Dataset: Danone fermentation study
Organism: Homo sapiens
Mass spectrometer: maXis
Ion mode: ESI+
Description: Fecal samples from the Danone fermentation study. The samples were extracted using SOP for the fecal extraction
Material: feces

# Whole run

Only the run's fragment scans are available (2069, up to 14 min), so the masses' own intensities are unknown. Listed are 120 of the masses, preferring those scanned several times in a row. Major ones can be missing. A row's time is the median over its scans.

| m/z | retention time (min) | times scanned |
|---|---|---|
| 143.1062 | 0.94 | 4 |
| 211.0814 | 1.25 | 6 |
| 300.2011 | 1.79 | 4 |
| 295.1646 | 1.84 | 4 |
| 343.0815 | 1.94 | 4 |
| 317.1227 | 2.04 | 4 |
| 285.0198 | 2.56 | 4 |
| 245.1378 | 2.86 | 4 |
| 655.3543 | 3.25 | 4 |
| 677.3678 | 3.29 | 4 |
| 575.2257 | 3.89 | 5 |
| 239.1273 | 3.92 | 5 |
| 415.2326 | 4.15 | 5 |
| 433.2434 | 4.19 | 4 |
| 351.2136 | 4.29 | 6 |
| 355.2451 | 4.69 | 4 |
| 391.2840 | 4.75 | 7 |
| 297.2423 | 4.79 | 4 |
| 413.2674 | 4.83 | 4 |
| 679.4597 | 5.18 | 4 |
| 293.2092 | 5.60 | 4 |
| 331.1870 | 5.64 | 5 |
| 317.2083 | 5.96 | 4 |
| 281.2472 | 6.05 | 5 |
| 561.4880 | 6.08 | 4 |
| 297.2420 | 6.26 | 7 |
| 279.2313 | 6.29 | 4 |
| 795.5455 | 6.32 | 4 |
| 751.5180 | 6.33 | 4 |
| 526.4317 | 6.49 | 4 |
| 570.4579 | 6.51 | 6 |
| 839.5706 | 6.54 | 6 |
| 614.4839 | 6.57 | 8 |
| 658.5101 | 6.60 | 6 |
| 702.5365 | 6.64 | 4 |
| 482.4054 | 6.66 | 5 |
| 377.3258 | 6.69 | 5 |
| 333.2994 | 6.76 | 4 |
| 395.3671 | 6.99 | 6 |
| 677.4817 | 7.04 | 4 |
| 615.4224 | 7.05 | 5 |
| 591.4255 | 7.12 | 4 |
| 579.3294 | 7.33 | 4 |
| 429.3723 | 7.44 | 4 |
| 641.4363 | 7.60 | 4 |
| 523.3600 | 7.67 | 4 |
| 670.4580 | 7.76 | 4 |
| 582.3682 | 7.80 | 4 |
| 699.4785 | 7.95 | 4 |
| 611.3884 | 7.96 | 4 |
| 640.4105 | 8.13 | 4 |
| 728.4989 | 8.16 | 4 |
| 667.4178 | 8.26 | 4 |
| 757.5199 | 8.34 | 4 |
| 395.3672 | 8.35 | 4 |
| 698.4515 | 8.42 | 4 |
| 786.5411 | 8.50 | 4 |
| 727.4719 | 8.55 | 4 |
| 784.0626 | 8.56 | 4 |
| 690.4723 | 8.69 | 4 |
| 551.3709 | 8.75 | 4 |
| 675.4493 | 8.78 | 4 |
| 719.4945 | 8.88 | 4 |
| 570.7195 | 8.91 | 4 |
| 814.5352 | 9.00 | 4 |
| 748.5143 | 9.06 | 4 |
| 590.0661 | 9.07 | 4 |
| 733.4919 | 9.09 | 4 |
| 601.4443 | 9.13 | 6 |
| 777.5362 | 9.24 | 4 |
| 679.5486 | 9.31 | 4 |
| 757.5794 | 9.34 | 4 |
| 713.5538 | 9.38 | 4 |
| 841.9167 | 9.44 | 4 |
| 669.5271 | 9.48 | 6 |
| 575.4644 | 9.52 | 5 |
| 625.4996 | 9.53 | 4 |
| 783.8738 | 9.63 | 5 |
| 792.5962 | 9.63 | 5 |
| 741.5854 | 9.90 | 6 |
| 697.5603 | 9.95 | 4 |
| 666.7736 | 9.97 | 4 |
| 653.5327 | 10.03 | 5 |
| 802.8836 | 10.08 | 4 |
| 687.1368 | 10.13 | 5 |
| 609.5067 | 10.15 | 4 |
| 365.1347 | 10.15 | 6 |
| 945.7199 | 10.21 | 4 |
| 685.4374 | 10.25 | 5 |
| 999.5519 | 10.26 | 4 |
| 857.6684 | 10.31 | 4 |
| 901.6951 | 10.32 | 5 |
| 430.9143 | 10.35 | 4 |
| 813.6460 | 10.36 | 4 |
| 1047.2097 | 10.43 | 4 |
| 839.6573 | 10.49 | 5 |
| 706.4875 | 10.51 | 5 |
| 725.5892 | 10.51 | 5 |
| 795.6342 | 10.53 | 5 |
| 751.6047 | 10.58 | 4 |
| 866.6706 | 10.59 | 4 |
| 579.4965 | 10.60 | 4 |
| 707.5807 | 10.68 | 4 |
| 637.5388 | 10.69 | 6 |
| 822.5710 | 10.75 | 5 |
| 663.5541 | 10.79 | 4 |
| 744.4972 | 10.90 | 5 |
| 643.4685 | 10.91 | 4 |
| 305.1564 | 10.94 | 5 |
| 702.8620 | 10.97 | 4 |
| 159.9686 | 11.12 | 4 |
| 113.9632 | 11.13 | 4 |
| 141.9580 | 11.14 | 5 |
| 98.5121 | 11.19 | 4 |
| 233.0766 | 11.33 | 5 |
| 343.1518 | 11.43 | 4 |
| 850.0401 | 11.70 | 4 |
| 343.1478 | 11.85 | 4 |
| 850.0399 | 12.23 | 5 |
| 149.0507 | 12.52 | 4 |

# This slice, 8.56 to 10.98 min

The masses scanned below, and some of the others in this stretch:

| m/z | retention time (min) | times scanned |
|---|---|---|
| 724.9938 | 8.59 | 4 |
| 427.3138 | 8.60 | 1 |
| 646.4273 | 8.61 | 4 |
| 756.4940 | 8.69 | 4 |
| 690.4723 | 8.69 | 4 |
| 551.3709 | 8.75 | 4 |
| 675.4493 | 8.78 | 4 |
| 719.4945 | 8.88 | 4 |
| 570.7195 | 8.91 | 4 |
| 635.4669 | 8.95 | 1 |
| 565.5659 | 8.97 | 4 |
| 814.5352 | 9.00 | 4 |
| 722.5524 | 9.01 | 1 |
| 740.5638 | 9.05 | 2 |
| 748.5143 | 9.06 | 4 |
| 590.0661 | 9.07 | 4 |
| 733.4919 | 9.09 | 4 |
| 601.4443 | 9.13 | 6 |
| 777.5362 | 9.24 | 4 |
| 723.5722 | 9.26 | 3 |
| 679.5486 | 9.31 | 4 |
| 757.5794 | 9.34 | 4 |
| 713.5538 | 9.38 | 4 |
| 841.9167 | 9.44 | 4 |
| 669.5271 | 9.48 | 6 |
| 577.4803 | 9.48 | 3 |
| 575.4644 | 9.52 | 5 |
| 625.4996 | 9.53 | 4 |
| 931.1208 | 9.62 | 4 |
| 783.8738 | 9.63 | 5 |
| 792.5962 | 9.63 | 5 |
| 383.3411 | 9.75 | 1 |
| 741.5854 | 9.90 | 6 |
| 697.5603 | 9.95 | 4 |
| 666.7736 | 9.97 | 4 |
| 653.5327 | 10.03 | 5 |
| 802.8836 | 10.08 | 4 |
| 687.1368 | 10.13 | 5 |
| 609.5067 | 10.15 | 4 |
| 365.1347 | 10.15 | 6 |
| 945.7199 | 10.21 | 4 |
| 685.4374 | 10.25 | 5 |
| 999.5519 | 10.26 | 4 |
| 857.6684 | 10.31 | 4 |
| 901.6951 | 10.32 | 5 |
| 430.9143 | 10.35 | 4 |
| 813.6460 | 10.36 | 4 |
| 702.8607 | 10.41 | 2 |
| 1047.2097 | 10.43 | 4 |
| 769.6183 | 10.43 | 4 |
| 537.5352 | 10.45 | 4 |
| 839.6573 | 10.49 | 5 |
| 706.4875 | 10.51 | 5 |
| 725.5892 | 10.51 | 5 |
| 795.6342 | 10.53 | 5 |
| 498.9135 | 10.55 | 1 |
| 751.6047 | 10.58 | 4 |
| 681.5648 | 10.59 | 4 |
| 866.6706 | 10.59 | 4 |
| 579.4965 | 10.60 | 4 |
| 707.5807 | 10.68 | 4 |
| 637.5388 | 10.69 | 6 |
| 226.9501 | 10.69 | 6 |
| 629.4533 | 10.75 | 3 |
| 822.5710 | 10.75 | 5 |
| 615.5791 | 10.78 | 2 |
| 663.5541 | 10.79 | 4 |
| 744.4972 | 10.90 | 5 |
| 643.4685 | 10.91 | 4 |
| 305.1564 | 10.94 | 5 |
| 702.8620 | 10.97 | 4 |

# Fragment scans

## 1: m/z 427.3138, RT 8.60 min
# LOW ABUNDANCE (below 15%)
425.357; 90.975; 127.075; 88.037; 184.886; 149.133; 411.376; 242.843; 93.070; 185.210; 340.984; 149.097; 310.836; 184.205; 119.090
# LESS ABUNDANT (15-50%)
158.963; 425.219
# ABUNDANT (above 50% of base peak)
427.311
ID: Small ions: 93.070 C7H9+.

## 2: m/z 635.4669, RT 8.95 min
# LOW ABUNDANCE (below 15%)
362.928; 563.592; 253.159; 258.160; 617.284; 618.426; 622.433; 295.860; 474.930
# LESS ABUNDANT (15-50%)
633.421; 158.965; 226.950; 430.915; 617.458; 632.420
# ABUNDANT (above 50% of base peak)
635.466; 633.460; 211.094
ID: Losses from the precursor: H2O to 617.458.

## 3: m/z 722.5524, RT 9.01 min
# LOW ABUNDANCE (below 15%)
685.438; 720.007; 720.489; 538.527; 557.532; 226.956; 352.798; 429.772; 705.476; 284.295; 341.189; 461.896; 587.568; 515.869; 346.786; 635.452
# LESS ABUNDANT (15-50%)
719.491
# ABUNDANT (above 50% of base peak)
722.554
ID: Ion formula probably C40H77NNaO8+. This ion alone may not settle the call.

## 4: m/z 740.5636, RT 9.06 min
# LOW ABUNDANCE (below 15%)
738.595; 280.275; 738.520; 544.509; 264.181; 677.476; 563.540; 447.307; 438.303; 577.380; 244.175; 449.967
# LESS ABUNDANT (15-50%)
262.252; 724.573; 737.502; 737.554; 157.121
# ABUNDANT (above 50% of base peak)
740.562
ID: Ion formula probably C42H78NO9+. This scan alone may not settle the call.

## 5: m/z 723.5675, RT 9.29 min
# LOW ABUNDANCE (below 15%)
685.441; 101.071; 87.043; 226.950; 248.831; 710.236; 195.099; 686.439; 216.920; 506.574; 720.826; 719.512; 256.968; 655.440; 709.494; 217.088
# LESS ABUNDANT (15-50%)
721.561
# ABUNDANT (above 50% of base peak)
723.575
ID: Small ions: 101.071 C4H9N2O+, 87.043 C4H7O2+.

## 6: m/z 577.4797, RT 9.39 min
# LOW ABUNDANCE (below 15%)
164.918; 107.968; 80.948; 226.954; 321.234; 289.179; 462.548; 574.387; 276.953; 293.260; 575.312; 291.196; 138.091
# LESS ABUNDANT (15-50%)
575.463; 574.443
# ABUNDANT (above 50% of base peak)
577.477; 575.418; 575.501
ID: Ion formula C34H66NaO5+; adduct and structure open. This ion alone may not settle the call. Much of the strong signal is not assigned to this ion.

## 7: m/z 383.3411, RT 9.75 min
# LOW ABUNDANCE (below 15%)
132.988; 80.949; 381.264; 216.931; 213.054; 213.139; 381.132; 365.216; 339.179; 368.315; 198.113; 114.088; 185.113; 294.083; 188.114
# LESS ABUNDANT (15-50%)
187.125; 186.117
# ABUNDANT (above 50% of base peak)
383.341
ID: Ion formula probably C26H43N2+. This scan alone may not settle the call.

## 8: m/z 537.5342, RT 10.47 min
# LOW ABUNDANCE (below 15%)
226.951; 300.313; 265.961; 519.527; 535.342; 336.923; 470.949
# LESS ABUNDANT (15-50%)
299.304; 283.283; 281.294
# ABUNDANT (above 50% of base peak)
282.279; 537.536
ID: Tentatively N-[2-(hexadecanoylamino)ethyl]hexadecanamide, CCCCCCCCCCCCCCCC(=O)NCCNC(=O)CCCCCCCCCCCCCCC or a related isomer (C34H68N2O2, [M+H]+). This scan alone may not settle the call.
Fragment ions: 281.294: C18H37N2+; 282.279: C18H36NO+; 299.304: C18H39N2O+; 537.536: precursor

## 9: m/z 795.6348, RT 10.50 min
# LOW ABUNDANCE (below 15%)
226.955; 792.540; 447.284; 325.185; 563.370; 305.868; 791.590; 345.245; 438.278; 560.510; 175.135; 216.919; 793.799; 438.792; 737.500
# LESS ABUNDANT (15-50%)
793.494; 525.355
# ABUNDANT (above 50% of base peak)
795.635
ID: Not annotated.

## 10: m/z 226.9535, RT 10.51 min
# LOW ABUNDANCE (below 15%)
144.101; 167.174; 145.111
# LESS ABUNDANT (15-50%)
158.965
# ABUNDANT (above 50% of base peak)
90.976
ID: Reads as salt cluster ion.

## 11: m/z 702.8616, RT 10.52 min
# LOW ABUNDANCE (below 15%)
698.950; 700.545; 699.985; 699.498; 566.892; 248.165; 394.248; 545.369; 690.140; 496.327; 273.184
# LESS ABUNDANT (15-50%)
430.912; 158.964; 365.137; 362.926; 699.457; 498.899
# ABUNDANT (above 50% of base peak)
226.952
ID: Reads as salt cluster ion. This scan alone may not settle the call.

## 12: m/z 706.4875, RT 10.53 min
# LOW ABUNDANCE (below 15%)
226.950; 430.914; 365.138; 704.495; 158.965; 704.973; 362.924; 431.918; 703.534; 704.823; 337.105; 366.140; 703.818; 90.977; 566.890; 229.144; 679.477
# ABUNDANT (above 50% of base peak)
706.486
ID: Losses from the precursor: HCN to 679.477.

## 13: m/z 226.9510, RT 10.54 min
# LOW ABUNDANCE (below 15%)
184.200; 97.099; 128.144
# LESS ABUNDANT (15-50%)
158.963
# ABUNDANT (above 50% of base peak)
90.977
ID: Reads as salt cluster ion.

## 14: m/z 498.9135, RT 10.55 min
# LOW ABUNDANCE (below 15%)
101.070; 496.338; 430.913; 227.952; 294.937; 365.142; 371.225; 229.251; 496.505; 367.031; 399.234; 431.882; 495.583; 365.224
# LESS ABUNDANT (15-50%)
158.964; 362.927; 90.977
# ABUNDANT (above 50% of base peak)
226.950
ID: Reads as inorganic or metal-containing ion.

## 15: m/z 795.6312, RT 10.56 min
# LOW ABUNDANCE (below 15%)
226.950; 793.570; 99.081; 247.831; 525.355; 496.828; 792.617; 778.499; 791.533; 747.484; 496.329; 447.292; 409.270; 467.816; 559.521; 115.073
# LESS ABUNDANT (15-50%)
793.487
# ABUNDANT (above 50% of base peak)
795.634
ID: Small ions: 99.081 C6H11O+.

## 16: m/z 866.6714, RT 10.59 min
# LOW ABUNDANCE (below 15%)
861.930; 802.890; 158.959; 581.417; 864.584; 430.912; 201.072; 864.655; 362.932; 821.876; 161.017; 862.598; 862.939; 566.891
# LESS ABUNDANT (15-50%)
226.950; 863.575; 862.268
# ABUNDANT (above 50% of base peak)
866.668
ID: Ion formula probably C48H93NNaO10+. This ion alone may not settle the call.

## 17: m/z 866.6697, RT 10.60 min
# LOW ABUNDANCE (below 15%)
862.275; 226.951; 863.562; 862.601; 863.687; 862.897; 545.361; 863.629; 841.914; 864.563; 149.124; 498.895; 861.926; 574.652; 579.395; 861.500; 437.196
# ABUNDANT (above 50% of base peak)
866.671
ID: Ion formula probably C48H93NNaO10+. This ion alone may not settle the call.

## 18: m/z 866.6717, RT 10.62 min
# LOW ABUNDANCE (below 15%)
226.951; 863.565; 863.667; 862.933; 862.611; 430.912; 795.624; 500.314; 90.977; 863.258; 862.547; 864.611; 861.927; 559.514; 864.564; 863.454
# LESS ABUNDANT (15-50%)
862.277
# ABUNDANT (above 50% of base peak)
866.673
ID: Ion formula probably C48H93NNaO10+. This ion alone may not settle the call.

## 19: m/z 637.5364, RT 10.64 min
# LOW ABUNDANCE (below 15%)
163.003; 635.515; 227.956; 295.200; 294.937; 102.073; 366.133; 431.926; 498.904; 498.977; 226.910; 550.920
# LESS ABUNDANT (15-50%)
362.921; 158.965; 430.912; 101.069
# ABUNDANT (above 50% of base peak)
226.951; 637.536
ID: Reads as inorganic or metal-containing ion.

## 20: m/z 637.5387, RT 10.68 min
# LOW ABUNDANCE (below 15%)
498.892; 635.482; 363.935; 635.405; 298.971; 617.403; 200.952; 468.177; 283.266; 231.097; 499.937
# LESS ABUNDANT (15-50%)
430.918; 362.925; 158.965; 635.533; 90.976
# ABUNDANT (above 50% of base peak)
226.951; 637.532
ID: Reads as inorganic or metal-containing ion.

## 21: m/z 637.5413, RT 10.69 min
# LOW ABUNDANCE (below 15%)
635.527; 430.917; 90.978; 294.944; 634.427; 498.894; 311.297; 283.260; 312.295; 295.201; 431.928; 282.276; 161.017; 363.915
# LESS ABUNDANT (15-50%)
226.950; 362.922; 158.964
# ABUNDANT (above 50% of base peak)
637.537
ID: Reads as inorganic or metal-containing ion.

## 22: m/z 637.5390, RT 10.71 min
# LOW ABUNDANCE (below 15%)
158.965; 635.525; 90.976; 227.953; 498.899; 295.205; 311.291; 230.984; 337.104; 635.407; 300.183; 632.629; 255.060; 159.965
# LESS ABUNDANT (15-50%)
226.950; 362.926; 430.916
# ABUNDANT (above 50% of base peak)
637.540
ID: Reads as inorganic or metal-containing ion.

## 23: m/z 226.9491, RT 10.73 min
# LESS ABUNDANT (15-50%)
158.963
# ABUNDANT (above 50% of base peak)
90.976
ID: Reads as salt cluster ion. This scan alone may not settle the call.

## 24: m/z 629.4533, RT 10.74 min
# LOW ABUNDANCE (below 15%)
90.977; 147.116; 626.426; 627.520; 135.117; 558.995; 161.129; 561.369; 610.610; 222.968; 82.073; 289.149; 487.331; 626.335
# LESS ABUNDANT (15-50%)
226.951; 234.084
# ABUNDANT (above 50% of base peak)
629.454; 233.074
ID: Ion formula probably C37H61N2O6+. This scan alone may not settle the call.

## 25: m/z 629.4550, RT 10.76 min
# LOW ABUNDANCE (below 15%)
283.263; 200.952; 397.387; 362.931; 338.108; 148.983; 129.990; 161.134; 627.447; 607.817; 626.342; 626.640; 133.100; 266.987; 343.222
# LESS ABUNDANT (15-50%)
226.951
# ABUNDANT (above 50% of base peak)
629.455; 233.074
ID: Ion formula probably C37H61N2O6+. This scan alone may not settle the call.

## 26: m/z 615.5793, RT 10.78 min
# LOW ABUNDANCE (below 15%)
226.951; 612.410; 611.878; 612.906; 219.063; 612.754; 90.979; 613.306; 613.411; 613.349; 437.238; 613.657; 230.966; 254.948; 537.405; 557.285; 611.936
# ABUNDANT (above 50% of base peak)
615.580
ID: Ion formula probably C38H76N2NaO2+. This ion alone may not settle the call.

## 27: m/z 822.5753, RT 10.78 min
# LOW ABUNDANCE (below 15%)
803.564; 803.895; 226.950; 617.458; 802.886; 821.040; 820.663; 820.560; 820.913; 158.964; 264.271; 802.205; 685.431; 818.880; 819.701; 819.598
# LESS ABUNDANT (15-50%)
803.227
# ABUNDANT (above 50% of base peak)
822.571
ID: No annotation.

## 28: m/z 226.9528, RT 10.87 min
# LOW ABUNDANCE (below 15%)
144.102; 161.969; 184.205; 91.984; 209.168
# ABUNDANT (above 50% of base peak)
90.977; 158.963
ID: Reads as salt cluster ion.

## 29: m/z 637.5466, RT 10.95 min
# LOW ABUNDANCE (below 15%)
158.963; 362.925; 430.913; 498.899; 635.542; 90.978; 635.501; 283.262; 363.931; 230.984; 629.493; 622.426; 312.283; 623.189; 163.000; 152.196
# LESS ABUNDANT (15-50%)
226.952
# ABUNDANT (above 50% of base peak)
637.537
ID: Reads as inorganic or metal-containing ion.

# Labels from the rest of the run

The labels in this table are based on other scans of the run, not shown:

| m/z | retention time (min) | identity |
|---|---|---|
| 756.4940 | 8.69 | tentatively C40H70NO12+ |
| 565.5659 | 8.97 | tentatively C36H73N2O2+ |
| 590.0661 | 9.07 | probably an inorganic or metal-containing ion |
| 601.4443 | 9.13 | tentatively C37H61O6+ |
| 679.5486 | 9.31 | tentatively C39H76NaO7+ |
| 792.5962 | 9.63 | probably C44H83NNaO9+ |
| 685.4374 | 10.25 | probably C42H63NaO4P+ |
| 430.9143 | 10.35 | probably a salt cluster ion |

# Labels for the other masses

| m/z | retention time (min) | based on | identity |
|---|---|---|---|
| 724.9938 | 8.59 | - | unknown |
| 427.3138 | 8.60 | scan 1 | unknown |
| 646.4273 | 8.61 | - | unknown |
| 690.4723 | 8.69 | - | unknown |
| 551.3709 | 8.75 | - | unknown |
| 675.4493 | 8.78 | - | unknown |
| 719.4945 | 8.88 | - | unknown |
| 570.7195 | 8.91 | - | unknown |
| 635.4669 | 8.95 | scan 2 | unknown |
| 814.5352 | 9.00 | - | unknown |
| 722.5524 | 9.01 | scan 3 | tentatively C40H77NNaO8+ |
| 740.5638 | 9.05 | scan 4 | tentatively C42H78NO9+ |
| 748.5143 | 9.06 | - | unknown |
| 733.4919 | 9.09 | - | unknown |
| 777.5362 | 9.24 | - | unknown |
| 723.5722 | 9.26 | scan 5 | unknown |
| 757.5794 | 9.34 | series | likely an ethoxylated polymer, in a series with steps of C2H4O |
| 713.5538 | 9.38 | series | likely an ethoxylated polymer, in a series with steps of C2H4O |
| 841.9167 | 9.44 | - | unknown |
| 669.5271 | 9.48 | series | likely an ethoxylated polymer, in a series with steps of C2H4O |
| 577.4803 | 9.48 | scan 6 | probably C34H66NaO5+ (the spectrum may be mixed) |
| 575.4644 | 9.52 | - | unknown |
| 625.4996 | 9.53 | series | likely an ethoxylated polymer, in a series with steps of C2H4O |
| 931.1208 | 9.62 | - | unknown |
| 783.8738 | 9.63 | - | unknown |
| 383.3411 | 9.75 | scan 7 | tentatively C26H43N2+ |
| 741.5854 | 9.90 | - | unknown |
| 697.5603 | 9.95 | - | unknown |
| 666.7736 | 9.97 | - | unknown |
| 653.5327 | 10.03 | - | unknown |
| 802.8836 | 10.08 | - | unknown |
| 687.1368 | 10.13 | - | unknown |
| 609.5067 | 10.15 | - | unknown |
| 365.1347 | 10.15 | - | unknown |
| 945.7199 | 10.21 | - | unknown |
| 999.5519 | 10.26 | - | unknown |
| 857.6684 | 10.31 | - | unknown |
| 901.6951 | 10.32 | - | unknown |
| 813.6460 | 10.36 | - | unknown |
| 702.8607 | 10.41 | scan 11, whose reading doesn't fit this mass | unknown |
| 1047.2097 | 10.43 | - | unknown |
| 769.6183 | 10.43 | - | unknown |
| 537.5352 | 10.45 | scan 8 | tentatively N-[2-(hexadecanoylamino)ethyl]hexadecanamide or an isomer, C34H68N2O2 [M+H]+, usually a lab contaminant |
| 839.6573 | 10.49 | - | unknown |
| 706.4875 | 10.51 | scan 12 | unknown |
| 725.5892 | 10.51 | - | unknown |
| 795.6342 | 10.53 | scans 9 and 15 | unknown |
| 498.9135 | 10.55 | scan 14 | probably an inorganic or metal-containing ion |
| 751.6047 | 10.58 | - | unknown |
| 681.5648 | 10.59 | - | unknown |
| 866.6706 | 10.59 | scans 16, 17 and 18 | tentatively C48H93NNaO10+ |
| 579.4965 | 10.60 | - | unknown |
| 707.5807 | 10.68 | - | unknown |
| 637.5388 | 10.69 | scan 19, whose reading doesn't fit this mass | unknown |
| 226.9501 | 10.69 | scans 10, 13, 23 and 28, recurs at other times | probably a salt cluster ion (perhaps background, or a peak's tail) |
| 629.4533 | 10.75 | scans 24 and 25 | tentatively C37H61N2O6+ |
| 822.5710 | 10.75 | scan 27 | unknown |
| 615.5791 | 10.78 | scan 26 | tentatively C38H76N2NaO2+ |
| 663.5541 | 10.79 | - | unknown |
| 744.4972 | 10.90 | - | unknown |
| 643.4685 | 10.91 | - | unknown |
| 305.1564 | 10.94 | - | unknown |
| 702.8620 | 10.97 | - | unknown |